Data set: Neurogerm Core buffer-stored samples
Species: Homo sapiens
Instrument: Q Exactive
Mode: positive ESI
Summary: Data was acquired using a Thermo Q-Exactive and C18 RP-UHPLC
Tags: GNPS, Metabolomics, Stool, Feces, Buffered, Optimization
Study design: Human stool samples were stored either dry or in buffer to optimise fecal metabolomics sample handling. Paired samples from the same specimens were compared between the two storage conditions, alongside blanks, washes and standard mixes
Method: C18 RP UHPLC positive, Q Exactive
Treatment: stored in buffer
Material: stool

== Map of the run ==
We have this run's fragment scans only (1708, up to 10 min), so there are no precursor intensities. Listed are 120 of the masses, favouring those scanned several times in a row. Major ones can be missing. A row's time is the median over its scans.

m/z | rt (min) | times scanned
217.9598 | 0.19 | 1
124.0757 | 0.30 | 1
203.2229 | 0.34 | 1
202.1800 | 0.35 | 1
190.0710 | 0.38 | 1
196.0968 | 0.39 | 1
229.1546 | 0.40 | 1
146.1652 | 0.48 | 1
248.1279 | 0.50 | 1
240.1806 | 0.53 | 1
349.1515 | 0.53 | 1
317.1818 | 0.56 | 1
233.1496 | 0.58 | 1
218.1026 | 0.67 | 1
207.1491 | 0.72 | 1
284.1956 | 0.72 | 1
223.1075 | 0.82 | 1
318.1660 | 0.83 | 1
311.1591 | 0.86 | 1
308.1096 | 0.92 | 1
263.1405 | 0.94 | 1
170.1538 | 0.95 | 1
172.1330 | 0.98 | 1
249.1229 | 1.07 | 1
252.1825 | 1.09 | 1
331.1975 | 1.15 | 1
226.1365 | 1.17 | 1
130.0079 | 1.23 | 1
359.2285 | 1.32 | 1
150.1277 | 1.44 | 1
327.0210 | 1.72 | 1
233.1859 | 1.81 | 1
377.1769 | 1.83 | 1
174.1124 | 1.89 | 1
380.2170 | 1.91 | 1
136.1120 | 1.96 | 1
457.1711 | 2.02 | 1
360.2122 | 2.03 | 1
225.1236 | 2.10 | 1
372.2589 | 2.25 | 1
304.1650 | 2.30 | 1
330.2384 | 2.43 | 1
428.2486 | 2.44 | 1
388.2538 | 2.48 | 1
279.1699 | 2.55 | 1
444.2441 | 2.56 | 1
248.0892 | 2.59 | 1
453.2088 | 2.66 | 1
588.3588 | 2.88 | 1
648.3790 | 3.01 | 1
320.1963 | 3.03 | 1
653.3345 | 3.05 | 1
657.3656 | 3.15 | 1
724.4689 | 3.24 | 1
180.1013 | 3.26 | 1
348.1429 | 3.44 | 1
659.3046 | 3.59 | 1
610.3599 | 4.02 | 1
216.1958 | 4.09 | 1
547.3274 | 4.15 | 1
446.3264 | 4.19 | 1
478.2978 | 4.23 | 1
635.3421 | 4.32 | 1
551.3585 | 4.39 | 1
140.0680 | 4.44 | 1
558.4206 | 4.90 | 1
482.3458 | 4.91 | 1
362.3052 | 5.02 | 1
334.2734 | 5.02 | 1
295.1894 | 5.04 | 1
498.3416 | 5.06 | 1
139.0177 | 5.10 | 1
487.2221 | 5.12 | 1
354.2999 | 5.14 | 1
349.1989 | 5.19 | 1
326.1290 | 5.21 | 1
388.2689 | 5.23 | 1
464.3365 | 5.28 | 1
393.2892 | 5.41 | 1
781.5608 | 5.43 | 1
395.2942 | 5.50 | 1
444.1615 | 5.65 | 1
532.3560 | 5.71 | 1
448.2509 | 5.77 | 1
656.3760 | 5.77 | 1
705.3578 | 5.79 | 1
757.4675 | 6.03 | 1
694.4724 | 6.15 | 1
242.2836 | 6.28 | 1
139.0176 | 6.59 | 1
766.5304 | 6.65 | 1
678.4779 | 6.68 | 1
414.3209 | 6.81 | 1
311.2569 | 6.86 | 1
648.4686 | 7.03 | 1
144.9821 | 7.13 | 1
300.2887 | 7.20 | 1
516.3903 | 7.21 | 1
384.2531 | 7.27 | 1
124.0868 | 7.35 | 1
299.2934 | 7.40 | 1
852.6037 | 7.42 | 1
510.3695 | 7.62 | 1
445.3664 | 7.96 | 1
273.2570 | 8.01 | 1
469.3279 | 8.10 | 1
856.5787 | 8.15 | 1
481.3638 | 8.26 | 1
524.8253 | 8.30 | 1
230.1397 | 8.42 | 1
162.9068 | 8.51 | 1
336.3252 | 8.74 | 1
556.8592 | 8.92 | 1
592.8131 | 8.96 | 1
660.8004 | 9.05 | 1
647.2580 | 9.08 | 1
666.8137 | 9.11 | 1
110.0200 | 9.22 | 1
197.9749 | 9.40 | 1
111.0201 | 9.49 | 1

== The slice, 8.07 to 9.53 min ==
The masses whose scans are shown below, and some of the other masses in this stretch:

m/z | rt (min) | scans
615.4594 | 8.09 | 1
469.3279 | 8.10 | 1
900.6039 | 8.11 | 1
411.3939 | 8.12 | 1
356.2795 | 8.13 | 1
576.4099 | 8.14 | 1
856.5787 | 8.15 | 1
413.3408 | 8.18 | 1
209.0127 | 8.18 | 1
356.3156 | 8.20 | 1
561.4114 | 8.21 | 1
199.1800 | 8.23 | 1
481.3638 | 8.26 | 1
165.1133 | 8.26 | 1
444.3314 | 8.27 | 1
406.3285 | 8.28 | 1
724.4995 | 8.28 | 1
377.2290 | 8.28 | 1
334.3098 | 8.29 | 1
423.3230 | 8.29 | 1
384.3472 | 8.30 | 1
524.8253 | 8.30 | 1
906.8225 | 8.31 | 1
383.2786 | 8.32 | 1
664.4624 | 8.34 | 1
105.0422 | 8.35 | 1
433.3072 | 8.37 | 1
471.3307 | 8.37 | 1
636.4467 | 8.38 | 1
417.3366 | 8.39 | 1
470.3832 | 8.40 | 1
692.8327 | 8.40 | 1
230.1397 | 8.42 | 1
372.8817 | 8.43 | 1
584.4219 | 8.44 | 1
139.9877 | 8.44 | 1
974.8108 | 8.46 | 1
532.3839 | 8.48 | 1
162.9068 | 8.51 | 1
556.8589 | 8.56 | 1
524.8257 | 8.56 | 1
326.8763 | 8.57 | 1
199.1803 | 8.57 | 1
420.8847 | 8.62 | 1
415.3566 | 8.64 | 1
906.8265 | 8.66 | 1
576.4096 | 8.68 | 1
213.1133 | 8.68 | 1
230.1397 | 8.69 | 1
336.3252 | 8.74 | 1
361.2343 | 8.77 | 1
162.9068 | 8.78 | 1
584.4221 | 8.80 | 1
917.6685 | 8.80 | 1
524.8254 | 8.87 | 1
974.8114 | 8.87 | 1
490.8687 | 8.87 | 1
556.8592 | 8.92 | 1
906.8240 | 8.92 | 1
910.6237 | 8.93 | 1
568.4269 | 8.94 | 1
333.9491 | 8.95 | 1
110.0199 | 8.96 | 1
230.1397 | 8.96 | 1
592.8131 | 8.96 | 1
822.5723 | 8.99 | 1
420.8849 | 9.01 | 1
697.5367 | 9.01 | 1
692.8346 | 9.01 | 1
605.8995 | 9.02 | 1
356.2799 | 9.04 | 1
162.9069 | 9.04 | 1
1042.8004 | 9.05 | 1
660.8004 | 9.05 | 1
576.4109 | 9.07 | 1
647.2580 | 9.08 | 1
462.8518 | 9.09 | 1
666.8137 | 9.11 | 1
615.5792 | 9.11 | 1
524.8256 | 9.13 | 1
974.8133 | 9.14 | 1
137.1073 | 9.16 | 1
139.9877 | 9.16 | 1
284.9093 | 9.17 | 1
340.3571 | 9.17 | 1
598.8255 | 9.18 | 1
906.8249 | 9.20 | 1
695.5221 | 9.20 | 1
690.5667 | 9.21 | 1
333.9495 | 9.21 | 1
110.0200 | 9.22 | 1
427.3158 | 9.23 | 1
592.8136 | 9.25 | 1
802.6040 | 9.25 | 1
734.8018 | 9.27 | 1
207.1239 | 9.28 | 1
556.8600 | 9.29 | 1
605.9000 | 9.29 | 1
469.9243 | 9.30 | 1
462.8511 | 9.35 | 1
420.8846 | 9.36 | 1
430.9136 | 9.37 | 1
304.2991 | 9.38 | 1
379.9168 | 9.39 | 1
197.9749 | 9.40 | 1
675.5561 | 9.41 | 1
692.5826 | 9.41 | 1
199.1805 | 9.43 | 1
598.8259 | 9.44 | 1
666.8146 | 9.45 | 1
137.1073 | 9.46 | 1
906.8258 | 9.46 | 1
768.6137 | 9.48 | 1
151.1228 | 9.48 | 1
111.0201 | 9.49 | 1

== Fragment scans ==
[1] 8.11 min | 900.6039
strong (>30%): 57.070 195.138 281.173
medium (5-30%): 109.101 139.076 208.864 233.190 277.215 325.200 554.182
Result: Small ions: 109.101 C8H13+, 57.070 C4H9+. No confident formula. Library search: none.

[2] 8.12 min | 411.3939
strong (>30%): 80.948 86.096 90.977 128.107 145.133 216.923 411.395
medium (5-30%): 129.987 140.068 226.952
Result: Likely formula C25H50N2O2 ([M+H]+, ion C25H51N2O2+). Estimated probability 0.71.
Annotated peaks:
  86.096: C5H12N+
  128.107: C7H14NO+
  145.133: C7H17N2O+
  411.395: C25H51N2O2+ precursor
Candidates for C25H50N2O2 [M+H]+, with the chance of each:
  CCCCCCCCCCCCCCCCCC(=O)NCCCCCNC(C)=O (in silico), p=0.18
  none of these, p=0.82

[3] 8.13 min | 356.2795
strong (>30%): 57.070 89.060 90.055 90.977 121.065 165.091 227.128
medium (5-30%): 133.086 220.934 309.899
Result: The ion is C20H38NO4+. Estimated probability 1.00. Class: Benzene and substituted derivatives.
Annotated peaks:
  57.070: C4H9+
  121.065: C8H9O+
  165.091: C10H13O2+
  227.128: C12H19O4+

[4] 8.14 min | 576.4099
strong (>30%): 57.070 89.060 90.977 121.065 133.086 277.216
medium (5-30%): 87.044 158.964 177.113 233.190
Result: Tentatively CCCCCCCCc1ccc(OCCOCCOCCOCCOCCOCCOCCOCCO)cc1 or a related isomer (C30H54O9, [M+NH4]+). Estimated probability 0.52. Class: Benzene and substituted derivatives.
Annotated peaks:
  57.070: C4H9+
  87.044: C4H7O2+
  89.060: C4H9O2+
  121.065: C8H9O+
  133.086: C6H13O3+
  177.113: C8H17O4+
  233.190: C16H25O+
  277.216: C18H29O2+

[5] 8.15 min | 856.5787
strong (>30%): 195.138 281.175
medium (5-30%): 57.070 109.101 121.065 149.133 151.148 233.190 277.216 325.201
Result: Small ions: 151.148 C11H19+, 149.133 C11H17+, 121.065 C8H9O+, 109.101 C8H13+, 57.070 C4H9+. No confident formula. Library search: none.

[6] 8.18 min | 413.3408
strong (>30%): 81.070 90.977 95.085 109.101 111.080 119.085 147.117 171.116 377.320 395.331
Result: Likely formula C28H44O2 ([M+H]+, ion C28H45O2+). Estimated probability 0.86.
Annotated peaks:
  81.070: C6H9+
  95.085: C7H11+
  109.101: C8H13+
  111.080: C7H11O+
  119.085: C9H11+
  147.117: C11H15+
  171.116: C13H15+
  377.320: C28H41+ (loss of 2 H2O)
  395.331: C28H43O+ (loss of H2O)

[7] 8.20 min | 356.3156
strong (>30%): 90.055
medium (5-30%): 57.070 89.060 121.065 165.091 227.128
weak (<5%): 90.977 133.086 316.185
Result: Likely formula C21H41NO3 ([M+H]+, ion C21H42NO3+). Estimated probability 0.93.
Annotated peaks:
  57.070: C4H9+
  90.055: C3H8NO2+
  121.065: C8H9O+
  165.091: C10H13O2+
Candidates for C21H41NO3 [M+H]+, with the chance of each:
  N-Stearoyl alanine, CCCCCCCCCCCCCCCCCC(=O)NC(C)C(=O)O, p=0.27
  2-[methyl(octadecanoyl)amino]acetic acid, CCCCCCCCCCCCCCCCCC(=O)N(C)CC(=O)O, p=0.16
  none of these, p=0.57

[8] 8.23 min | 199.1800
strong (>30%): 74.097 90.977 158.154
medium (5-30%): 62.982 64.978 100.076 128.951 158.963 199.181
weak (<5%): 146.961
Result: Best ion formula, uncertain: C11H23N2O+. Much of the strong signal is not assigned to this ion.

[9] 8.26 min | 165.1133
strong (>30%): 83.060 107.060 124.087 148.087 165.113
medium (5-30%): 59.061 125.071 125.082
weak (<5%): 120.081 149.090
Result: The ion is C8H13N4+. Estimated probability 1.00.
Annotated peaks:
  59.061: C2H7N2+
  83.060: C4H7N2+ (loss of C4H6N2)
  107.060: C6H7N2+ (loss of C2H6N2)
  124.087: C6H10N3+ (loss of C2H3N)
  125.082: C5H9N4+ (loss of C3H4)
  148.087: C8H10N3+ (loss of NH3)
  165.113: C8H13N4+ precursor

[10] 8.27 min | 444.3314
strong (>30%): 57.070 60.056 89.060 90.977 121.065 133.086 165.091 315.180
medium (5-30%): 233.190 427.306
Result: [M+NH4]+ of C24H42O6, probably CC(C)(C)CC(C)(C)c1ccc(OCCOCCOCCOCCOCCO)cc1. Estimated probability 0.75.
Annotated peaks:
  57.070: C4H9+ from *C(C)(C)C
  121.065: C8H9O+
  165.091: C10H13O2+
  233.190: C16H25O+ from *CCOc1ccc(C(C)(C)CC(C)(C)C)cc1
  315.180: C16H27O6+ from *c1ccc(OCCOCCOCCOCCOCCO)cc1
  427.306: C24H43O6+ (loss of NH3)
Candidates for C24H42O6 [M+NH4]+, with the chance of each:
  CC(C)(C)CC(C)(C)c1ccc(OCCOCCOCCOCCOCCO)cc1, p=0.75
  none of these, p=0.25

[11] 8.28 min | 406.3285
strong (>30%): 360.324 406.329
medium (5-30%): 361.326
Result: The ion is C23H45NNaO3+. Estimated probability 0.92.
Annotated peaks:
  360.324: C22H43NNaO+ (loss of CH2O2)
  406.329: C23H45NNaO3+ precursor
Candidates for C23H45NO3 [M+Na]+, with the chance of each:
  Serinolamide A, CCCCCCCCCCCCCC=CCCC(=O)N(C)C(CO)COC, p=0.26
  11-(dodecanoylamino)undecanoic acid, CCCCCCCCCCCC(=O)NCCCCCCCCCCC(=O)O, p=0.05
  none of these, p=0.69

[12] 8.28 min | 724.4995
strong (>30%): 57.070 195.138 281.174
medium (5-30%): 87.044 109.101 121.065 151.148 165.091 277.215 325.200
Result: Ranked ion formulas (unconfirmed): C40H70NO10+, score 0.77. If C40H70NO10+: fragments: 325.200 C18H29O5+, 281.174 C16H25O4+, 277.215 C18H29O2+, 195.138 C12H19O2+, 165.091 C10H13O2+, 151.148 C11H19+, 121.065 C8H9O+, 109.101 C8H13+, 87.044 C4H7O2+, 57.070 C4H9+. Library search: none.

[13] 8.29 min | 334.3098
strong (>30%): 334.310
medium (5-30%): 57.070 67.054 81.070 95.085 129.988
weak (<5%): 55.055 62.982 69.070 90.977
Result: The ion is C22H40NO+. Estimated probability 1.00.
Annotated peaks:
  55.055: C4H7+
  57.070: C4H9+
  67.054: C5H7+
  69.070: C5H9+
  81.070: C6H9+
  95.085: C7H11+
  334.310: C22H40NO+ precursor

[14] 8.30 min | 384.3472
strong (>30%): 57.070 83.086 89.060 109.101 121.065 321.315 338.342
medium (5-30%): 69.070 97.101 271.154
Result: Likely formula C23H45NO3 ([M+H]+, ion C23H46NO3+). Estimated probability 0.92.
Annotated peaks:
  57.070: C4H9+
  69.070: C5H9+
  83.086: C6H11+
  97.101: C7H13+
  109.101: C8H13+
  121.065: C8H9O+
  321.315: C22H41O+ (loss of CH5NO2)
  338.342: C22H44NO+ (loss of CH2O2)
Candidates for C23H45NO3 [M+H]+, with the chance of each:
  23-amino-23-oxotricosanoic acid, NC(=O)CCCCCCCCCCCCCCCCCCCCCC(=O)O, p=0.18
  2-amino-8-oxotricosanoic acid, CCCCCCCCCCCCCCCC(=O)CCCCCC(N)C(=O)O, p=0.03
  none of these, p=0.79

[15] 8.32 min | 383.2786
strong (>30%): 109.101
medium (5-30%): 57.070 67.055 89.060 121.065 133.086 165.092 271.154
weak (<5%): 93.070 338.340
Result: Likely formula C22H38O5 ([M+H]+, ion C22H39O5+). Estimated probability 0.91.
Annotated peaks:
  57.070: C4H9+
  67.055: C5H7+
  109.101: C8H13+
  121.065: C8H9O+
  165.092: C10H13O2+
  271.154: C14H23O5+
Candidates for C22H38O5 [M+H]+, with the chance of each:
  Triton X-45(n=4), CC(C)(C)CC(C)(C)c1ccc(OCCOCCOCCOCCO)cc1, p=0.45
  none of these, p=0.55

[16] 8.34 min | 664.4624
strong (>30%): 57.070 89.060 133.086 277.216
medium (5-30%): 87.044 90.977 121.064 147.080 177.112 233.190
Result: Tentatively Oxtoxynol-10, CC(C)(C)CC(C)(C)c1ccc(OCCOCCOCCOCCOCCOCCOCCOCCOCCOCCO)cc1 (C34H62O11, [M+NH4]+). Estimated probability 0.54.
Annotated peaks:
  57.070: C4H9+
  87.044: C4H7O2+
  89.060: C4H9O2+
  121.064: C8H9O+
  133.086: C6H13O3+
  147.080: C10H11O+
  177.112: C8H17O4+
  233.190: C16H25O+
  277.216: C18H29O2+
Candidates for C34H62O11 [M+NH4]+, with the chance of each:
  Oxtoxynol-10, CC(C)(C)CC(C)(C)c1ccc(OCCOCCOCCOCCOCCOCCOCCOCCOCCOCCO)cc1, p=0.54
  CCCCCCCCc1ccc(OCCOCCOCCOCCOCCOCCOCCOCCOCCOCCO)cc1, p=0.07
  none of these, p=0.39

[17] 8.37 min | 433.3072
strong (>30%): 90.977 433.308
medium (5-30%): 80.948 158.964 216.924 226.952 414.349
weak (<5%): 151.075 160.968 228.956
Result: Best ion formula, uncertain: C28H42NaO2+. This ion alone may not settle the call.

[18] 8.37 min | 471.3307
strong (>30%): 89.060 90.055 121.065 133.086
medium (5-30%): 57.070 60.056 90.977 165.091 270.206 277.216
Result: The ion is C26H47O7+. This scan alone may not settle the call. Estimated probability 0.92.
Annotated peaks:
  57.070: C4H9+
  121.065: C8H9O+
  165.091: C10H13O2+
  277.216: C18H29O2+

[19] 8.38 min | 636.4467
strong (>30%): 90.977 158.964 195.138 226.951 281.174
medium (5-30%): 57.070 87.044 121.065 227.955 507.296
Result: Small ions: 121.065 C8H9O+, 87.044 C4H7O2+, 57.070 C4H9+. No confident formula. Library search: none.

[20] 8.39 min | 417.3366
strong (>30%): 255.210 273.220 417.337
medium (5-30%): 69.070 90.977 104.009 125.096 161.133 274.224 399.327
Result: Formula C27H44O3, ion [M+H]+. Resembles Tigogenin (CC1CCC2(OC1)OC1CC3C4CCC5CC(O)CCC5(C)C4CCC3(C)C1C2C) but not peak for peak; possibly an isomer.
Annotated peaks:
  69.070: C5H9+
  125.096: C8H13O+
  161.133: C12H17+
  255.210: C19H27+
  273.220: C19H29O+
  417.337: C27H45O3+ precursor

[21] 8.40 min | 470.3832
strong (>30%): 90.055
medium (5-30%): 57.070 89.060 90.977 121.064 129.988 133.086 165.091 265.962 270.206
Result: Best ion formula, uncertain: C27H52NO5+. Estimated probability 0.51.
Annotated peaks:
  57.070: C4H9+
  90.055: C3H8NO2+
  121.064: C8H9O+
  165.091: C10H13O2+
  270.206: C15H28NO3+

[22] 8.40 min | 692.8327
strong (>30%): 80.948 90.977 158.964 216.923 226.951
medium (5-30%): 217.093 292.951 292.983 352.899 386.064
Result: Likely inorganic or metal-containing ion. Estimated probability 0.80.

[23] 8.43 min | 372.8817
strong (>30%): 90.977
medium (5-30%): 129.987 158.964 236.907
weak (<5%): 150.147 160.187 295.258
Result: Likely inorganic or metal-containing ion. Estimated probability 0.80.

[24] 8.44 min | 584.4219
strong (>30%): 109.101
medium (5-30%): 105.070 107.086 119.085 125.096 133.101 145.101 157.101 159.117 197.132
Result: Small ions: 159.117 C12H15+, 157.101 C12H13+, 145.101 C11H13+, 133.101 C10H13+, 125.096 C8H13O+, 119.085 C9H11+, 109.101 C8H13+, 107.086 C8H11+, 105.070 C8H9+. Ranked ion formulas (unconfirmed): C36H59NO3P+, score 0.10. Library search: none.

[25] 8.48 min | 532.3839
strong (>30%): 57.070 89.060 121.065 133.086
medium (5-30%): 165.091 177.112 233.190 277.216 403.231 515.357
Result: [M+NH4]+ of C28H50O8, probably CC(C)(C)CC(C)(C)c1ccc(OCCOCCOCCOCCOCCOCCOCCO)cc1. Estimated probability 0.77.
Annotated peaks:
  57.070: C4H9+ from *C(C)(C)C
  121.065: C8H9O+
  165.091: C10H13O2+
  233.190: C16H25O+ from *CCOc1ccc(C(C)(C)CC(C)(C)C)cc1
  277.216: C18H29O2+ from *CCOCCOc1ccc(C(C)(C)CC(C)(C)C)cc1
  403.231: C20H35O8+ from *c1ccc(OCCOCCOCCOCCOCCOCCOCCO)cc1
  515.357: C28H51O8+ (loss of NH3)
Candidates for C28H50O8 [M+NH4]+, with the chance of each:
  CC(C)(C)CC(C)(C)c1ccc(OCCOCCOCCOCCOCCOCCOCCO)cc1, p=0.77
  none of these, p=0.23

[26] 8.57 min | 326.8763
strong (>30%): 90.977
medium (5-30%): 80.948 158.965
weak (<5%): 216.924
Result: Likely inorganic or metal-containing ion. Estimated probability 0.65.

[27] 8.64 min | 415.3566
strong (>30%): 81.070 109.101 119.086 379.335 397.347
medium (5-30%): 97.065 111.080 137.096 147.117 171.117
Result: The ion is C28H47O2+. Estimated probability 1.00. Class: Steroids and steroid derivatives.
Annotated peaks:
  81.070: C6H9+
  97.065: C6H9O+
  109.101: C8H13+
  111.080: C7H11O+
  119.086: C9H11+
  137.096: C9H13O+
  147.117: C11H15+
  171.117: C13H15+
  379.335: C28H43+ (loss of 2 H2O)
  397.347: C28H45O+ (loss of H2O)

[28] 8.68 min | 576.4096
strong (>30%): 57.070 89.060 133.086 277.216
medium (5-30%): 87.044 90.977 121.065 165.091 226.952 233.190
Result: Tentatively CCCCCCCCc1ccc(OCCOCCOCCOCCOCCOCCOCCOCCO)cc1 or a related isomer (C30H54O9, [M+NH4]+). Estimated probability 0.52. Class: Benzene and substituted derivatives.
Annotated peaks:
  57.070: C4H9+
  87.044: C4H7O2+
  89.060: C4H9O2+
  121.065: C8H9O+
  133.086: C6H13O3+
  165.091: C10H13O2+
  233.190: C16H25O+
  277.216: C18H29O2+

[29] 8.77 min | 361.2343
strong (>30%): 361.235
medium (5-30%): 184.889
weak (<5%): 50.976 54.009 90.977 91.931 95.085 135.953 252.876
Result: Best ion formula, uncertain: C20H34NaO4+. This ion alone may not settle the call.

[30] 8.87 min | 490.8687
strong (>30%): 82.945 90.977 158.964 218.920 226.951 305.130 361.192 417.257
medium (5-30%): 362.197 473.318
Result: Likely inorganic or metal-containing ion. Estimated probability 0.80.

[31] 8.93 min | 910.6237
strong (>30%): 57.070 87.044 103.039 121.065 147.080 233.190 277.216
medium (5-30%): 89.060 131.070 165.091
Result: Small ions: 131.070 C6H11O3+, 121.065 C8H9O+, 103.039 C4H7O3+, 89.060 C4H9O2+, 87.044 C4H7O2+, 57.070 C4H9+. Often a marker: 89.060 (polyethylene glycol unit); isomers are possible. No confident formula. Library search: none.

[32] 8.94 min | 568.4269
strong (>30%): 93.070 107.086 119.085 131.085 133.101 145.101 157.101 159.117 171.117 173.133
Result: Small ions: 173.133 C13H17+, 171.117 C13H15+, 159.117 C12H15+, 157.101 C12H13+, 145.101 C11H13+, 133.101 C10H13+, 131.085 C10H11+, 119.085 C9H11+, 107.086 C8H11+, 93.070 C7H9+. Ranked ion formulas (unconfirmed): C36H59NO2P+, score 0.12. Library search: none.

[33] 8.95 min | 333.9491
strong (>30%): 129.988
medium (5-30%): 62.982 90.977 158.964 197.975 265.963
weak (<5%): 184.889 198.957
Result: Likely inorganic or metal-containing ion. Estimated probability 0.80.

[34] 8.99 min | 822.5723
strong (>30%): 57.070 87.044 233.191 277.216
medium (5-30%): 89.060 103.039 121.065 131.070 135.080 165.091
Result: Small ions: 135.080 C9H11O+, 131.070 C6H11O3+, 103.039 C4H7O3+, 89.060 C4H9O2+, 87.044 C4H7O2+, 57.070 C4H9+. Often a marker: 89.060 (polyethylene glycol unit); isomers are possible. No confident formula. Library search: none.

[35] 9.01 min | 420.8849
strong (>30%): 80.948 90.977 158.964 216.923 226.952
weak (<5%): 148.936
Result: Likely inorganic or metal-containing ion. Estimated probability 0.80.

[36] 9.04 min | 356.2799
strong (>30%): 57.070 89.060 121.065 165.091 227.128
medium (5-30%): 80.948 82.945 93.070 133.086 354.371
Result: Tentatively CC(C)(C)CC(C)(C)c1ccc(OCCOCCOCCO)cc1 or a related isomer (C20H34O4, [M+NH4]+). Estimated probability 0.53.
Annotated peaks:
  57.070: C4H9+
  93.070: C7H9+
  121.065: C8H9O+
  165.091: C10H13O2+
  227.128: C12H19O4+
Candidates for C20H34O4 [M+NH4]+, with the chance of each:
  CC(C)(C)CC(C)(C)c1ccc(OCCOCCOCCO)cc1, p=0.42
  none of these, p=0.58

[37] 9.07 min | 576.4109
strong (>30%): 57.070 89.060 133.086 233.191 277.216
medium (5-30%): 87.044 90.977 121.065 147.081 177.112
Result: Tentatively Anapoe-X-114, CC(C)(C)CC(C)(C)c1ccc(OCCOCCOCCOCCOCCOCCOCCOCCO)cc1 (C30H54O9, [M+NH4]+). Estimated probability 0.51.
Annotated peaks:
  57.070: C4H9+
  87.044: C4H7O2+
  89.060: C4H9O2+
  121.065: C8H9O+
  133.086: C6H13O3+
  147.081: C10H11O+
  177.112: C8H17O4+
  233.191: C16H25O+
  277.216: C18H29O2+
Candidates for C30H54O9 [M+NH4]+, with the chance of each:
  Anapoe-X-114, CC(C)(C)CC(C)(C)c1ccc(OCCOCCOCCOCCOCCOCCOCCOCCO)cc1, p=0.51
  CCCCCCCCc1ccc(OCCOCCOCCOCCOCCOCCOCCOCCO)cc1, p=0.11
  none of these, p=0.38

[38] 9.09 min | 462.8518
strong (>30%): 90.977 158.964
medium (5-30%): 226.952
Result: Reads as salt cluster ion (C4H8O10Cl2Na6K+). Estimated probability 0.87.

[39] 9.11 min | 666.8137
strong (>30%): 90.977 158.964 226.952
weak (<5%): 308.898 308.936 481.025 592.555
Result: Likely inorganic or metal-containing ion. Estimated probability 0.80.

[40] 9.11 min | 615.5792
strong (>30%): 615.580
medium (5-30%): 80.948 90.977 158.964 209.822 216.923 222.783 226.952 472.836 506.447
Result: Likely inorganic or metal-containing ion. Estimated probability 0.65.

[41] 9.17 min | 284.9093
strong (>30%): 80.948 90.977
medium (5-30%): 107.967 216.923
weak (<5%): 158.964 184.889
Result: Likely inorganic or metal-containing ion. Estimated probability 0.80.

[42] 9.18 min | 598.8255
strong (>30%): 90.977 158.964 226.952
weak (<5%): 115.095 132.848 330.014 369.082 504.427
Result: Likely inorganic or metal-containing ion. Estimated probability 0.80.

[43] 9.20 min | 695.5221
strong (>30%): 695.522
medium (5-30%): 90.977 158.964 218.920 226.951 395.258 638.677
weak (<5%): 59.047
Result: Likely inorganic or metal-containing ion. Estimated probability 0.80.

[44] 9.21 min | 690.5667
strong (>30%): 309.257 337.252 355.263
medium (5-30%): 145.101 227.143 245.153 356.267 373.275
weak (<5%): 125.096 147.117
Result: Likely formula C42H72O6 ([M+NH4]+, ion C42H76NO6+). Estimated probability 0.75. Class: Steroids and steroid derivatives. This scan alone may not settle the call.
Annotated peaks:
  125.096: C8H13O+
  145.101: C11H13+
  147.117: C11H15+
  227.143: C16H19O+
  245.153: C16H21O2+
  309.257: C23H33+
  337.252: C24H33O+
  355.263: C24H35O2+
  373.275: C24H37O3+
Candidates for C42H72O6 [M+NH4]+, with the chance of each:
  CCCCCCCCC=CCCCCCCCC(=O)OC1CCC2(C)C(C1)CC(O)C1C2CC(O)C2(C)C(C(C)CCC(=O)O)CCC12, p=0.08
  CCCCCCC(O)CCCCCCCCCCC(=O)OC1CCC2(C)C(CCC3C2CC(=O)C2(C)C(C(C)CCC(=O)O)CCC32)C1 (in silico), p=0.03
  none of these, p=0.89

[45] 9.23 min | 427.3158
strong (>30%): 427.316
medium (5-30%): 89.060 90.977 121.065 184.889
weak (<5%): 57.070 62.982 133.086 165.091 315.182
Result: Small ions: 133.086 C6H13O3+, 121.065 C8H9O+, 89.060 C4H9O2+, 57.070 C4H9+. Often a marker: 133.086 (polyethylene glycol unit), 89.060 (polyethylene glycol unit); isomers are possible. No confident formula. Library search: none.

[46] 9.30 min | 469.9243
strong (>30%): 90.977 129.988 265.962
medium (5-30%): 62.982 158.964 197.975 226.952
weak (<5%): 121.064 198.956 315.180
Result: Likely inorganic or metal-containing ion. Estimated probability 0.80.

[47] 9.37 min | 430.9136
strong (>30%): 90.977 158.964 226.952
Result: Likely salt cluster ion. Estimated probability 0.84.

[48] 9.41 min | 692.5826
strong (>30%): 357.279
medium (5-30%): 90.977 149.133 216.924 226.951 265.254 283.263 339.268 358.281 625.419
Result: Likely formula C42H74O6 ([M+NH4]+, ion C42H78NO6+). Estimated probability 0.76.
Annotated peaks:
  149.133: C11H17+
  265.254: C18H33O+
  283.263: C18H35O2+
  339.268: C24H35O+
  357.279: C24H37O2+
Candidates for C42H74O6 [M+NH4]+, with the chance of each:
  CCCCCCC(O)CCCCCCCCCCC(=O)OC1CCC2(C)C(C1)CC(O)C1C2CCC2(C)C(C(C)CCC(=O)O)CCC12 (in silico), p=0.05
  CCCCCCC(O)CCCCCCCCCCC(=O)OC1CCC2(C)C(CCC3C2CC(O)C2(C)C(C(C)CCC(=O)O)CCC32)C1 (in silico), p=0.05
  none of these, p=0.90

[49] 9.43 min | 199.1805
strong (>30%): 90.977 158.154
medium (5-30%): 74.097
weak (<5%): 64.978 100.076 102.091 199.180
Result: Best ion formula, uncertain: C11H23N2O+. Much of the strong signal is not assigned to this ion.

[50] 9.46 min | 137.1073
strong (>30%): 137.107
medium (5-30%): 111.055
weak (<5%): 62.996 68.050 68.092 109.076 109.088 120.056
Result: Likely formula C8H12N2 ([M+H]+, ion C8H13N2+).

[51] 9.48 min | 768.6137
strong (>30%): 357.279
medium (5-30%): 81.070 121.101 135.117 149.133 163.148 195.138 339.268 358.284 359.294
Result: Tentatively CC(CCC(=O)O)C1CCC2C3CCC4CC(OC(=O)CCC(C)C5CCC6C7C(O)CC8CC(O)CCC8(C)C7CCC56C)CCC4(C)C3CCC12C or a related isomer (C48H78O6, [M+NH4]+). Estimated probability 0.52. Class: Steroids and steroid derivatives.
Annotated peaks:
  81.070: C6H9+
  121.101: C9H13+
  135.117: C10H15+
  149.133: C11H17+
  163.148: C12H19+
  195.138: C12H19O2+
  339.268: C24H35O+
  357.279: C24H37O2+
  359.294: C24H39O2+
Candidates for C48H78O6 [M+NH4]+, with the chance of each:
  CC(CCC(=O)O)C1CCC2C3CCC4CC(OC(=O)CCC(C)C5CCC6C7C(O)CC8CC(O)CCC8(C)C7CCC56C)CCC4(C)C3CCC12C, p=0.06
  CC(CCC(=O)O)C1CCC2C3CCC4CC(OC(=O)CCC(C)C5CCC6C7CC(O)C8CC(O)CCC8(C)C7CCC56C)CCC4(C)C3CCC12C, p=0.05
  CC(CCC(=O)OC1CCC2(C)C(C1)CC(O)C1C2CCC2(C)C(C(C)CCC(=O)O)CCC12)C1CCC2C3C(O)CC4CCCCC4(C)C3CCC12C, p=0.04
  none of these, p=0.85

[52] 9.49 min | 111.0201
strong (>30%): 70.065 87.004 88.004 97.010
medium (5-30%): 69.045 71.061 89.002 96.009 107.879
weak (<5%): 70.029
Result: No confident formula. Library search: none.

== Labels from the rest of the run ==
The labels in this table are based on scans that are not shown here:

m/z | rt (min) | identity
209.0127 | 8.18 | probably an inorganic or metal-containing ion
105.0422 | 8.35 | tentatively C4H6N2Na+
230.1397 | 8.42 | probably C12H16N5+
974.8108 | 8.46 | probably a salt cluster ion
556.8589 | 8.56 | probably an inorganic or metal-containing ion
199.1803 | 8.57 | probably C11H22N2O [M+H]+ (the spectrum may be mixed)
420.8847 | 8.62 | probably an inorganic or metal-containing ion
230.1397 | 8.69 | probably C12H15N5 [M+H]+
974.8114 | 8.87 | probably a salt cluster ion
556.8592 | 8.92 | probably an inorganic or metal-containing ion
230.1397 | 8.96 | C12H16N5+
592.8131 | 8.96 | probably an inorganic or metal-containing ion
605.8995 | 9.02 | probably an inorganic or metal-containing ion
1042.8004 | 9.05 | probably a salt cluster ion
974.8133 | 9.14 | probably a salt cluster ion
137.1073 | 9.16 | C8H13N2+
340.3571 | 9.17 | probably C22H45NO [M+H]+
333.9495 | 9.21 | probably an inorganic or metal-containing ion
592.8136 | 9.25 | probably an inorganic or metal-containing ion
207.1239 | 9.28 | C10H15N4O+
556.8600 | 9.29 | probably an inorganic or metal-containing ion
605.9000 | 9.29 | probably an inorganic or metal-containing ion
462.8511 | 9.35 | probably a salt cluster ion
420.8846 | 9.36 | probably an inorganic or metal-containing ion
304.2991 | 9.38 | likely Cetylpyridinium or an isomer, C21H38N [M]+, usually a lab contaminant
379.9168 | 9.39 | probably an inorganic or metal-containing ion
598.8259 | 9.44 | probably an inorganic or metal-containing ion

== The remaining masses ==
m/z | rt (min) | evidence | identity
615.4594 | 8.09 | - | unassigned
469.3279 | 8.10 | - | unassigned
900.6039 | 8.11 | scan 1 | unassigned
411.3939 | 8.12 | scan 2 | probably C25H50N2O2 [M+H]+
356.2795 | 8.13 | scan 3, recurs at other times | C20H38NO4+ (perhaps background, or a peak's tail)
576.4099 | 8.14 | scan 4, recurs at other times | tentatively CCCCCCCCc1ccc(OCCOCCOCCOCCOCCOCCOCCOCCO)cc1 or an isomer, C30H54O9 [M+NH4]+, usually a lab contaminant (perhaps background, or a peak's tail)
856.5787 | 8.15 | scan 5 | unassigned
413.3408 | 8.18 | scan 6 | probably C28H44O2 [M+H]+
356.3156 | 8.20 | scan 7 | probably C21H41NO3 [M+H]+
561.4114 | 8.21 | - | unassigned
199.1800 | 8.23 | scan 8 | tentatively C11H23N2O+ (the spectrum may be mixed)
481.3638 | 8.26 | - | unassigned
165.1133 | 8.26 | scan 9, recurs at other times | C8H13N4+ (perhaps background, or a peak's tail)
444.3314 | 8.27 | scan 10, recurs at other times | likely CC(C)(C)CC(C)(C)c1ccc(OCCOCCOCCOCCOCCO)cc1, C24H42O6 [M+NH4]+, usually a lab contaminant (perhaps background, or a peak's tail)
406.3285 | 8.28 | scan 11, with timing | probably [M+Na]+ of the molecule that gives 384.3472 (C23H45NO3)
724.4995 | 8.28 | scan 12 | unassigned
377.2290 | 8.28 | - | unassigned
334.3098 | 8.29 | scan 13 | C22H40NO+
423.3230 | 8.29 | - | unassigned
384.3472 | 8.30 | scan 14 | probably C23H45NO3 [M+H]+
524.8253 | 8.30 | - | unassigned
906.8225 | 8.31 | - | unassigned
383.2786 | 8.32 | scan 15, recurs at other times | probably C22H38O5 [M+H]+ (perhaps background, or a peak's tail)
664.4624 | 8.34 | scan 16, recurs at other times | tentatively Oxtoxynol-10, C34H62O11 [M+NH4]+, usually a lab contaminant (perhaps background, or a peak's tail)
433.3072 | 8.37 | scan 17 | tentatively C28H42NaO2+
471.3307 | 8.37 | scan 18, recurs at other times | probably C26H47O7+ (perhaps background, or a peak's tail)
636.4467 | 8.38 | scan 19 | unassigned
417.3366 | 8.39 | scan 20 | tentatively Tigogenin or an isomer, C27H44O3 [M+H]+
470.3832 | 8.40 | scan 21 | tentatively C27H52NO5+
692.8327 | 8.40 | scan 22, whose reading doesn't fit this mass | unassigned
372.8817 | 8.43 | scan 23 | probably an inorganic or metal-containing ion
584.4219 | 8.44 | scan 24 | unassigned
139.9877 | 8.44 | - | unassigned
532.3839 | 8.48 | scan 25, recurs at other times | likely CC(C)(C)CC(C)(C)c1ccc(OCCOCCOCCOCCOCCOCCOCCO)cc1, C28H50O8 [M+NH4]+, usually a lab contaminant (perhaps background, or a peak's tail)
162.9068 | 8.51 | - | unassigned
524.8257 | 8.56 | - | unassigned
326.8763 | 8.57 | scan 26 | probably an inorganic or metal-containing ion
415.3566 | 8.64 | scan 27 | C28H47O2+
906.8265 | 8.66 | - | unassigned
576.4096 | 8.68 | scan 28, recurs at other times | tentatively CCCCCCCCc1ccc(OCCOCCOCCOCCOCCOCCOCCOCCO)cc1 or an isomer, C30H54O9 [M+NH4]+, usually a lab contaminant (perhaps background, or a peak's tail)
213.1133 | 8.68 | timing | probably [M+H-NH3]+ of the molecule that gives 230.1397 (C12H15N5)
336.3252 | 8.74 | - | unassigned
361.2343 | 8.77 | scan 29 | tentatively C20H34NaO4+
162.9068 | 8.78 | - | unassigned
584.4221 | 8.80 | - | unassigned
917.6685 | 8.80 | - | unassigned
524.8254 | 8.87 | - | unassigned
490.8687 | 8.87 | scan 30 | probably an inorganic or metal-containing ion
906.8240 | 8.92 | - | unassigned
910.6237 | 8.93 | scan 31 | unassigned
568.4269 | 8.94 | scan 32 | unassigned
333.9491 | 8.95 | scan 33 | probably an inorganic or metal-containing ion
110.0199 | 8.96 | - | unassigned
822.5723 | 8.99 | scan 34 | unassigned
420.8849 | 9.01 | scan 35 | probably an inorganic or metal-containing ion
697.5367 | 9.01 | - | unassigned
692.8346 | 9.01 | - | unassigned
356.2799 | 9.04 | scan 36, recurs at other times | tentatively CC(C)(C)CC(C)(C)c1ccc(OCCOCCOCCO)cc1 or an isomer, C20H34O4 [M+NH4]+, usually a lab contaminant (perhaps background, or a peak's tail)
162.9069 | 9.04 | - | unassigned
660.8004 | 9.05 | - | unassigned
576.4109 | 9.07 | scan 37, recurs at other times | tentatively Anapoe-X-114, C30H54O9 [M+NH4]+, usually a lab contaminant (perhaps background, or a peak's tail)
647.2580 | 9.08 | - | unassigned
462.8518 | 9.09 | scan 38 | probably a salt cluster ion
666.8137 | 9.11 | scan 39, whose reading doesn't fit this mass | unassigned
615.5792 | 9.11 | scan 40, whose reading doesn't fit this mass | unassigned
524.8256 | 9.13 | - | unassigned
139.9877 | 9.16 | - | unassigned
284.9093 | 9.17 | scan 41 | probably an inorganic or metal-containing ion
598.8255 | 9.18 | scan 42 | probably an inorganic or metal-containing ion
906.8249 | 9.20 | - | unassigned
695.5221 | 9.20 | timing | probably [M+Na]+ of the molecule that gives 690.5667 (C42H72O6)
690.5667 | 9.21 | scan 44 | probably C42H72O6 [M+NH4]+
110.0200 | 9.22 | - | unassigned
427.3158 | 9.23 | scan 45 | unassigned
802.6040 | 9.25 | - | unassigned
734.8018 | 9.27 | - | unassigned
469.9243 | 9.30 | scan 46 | probably an inorganic or metal-containing ion
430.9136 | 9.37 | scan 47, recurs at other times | probably a salt cluster ion (perhaps background, or a peak's tail)
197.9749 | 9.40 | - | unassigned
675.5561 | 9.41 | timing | probably [M+H]+ of the molecule that gives 692.5826 (C42H74O6)
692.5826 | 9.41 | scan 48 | probably C42H74O6 [M+NH4]+
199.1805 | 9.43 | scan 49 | tentatively C11H23N2O+ (the spectrum may be mixed)
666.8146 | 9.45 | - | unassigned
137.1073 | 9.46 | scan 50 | probably C8H12N2 [M+H]+
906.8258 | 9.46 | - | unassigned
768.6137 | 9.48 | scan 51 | tentatively CC(CCC(=O)O)C1CCC2C3CCC4CC(OC(=O)CCC(C)C5CCC6C7C(O)CC8CC(O)CCC8(C)C7CCC56C)CCC4(C)C3CCC12C or an isomer, C48H78O6 [M+NH4]+
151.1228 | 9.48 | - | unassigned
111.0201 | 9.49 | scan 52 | unassigned

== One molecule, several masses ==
- At 8.30 min, 2 masses probably come from one molecule, C23H45NO3: 384.3472 [M+H]+ and 406.3285 [M+Na]+.
- At 8.69 min, 2 masses probably come from one molecule, C12H15N5: 230.1397 [M+H]+ and 213.1133 [M+H-NH3]+.
- At 9.21 min, 2 masses probably come from one molecule, C42H72O6: 690.5667 [M+NH4]+ and 695.5221 [M+Na]+.
- At 9.41 min, 2 masses probably come from one molecule, C42H74O6: 692.5826 [M+NH4]+ and 675.5561 [M+H]+.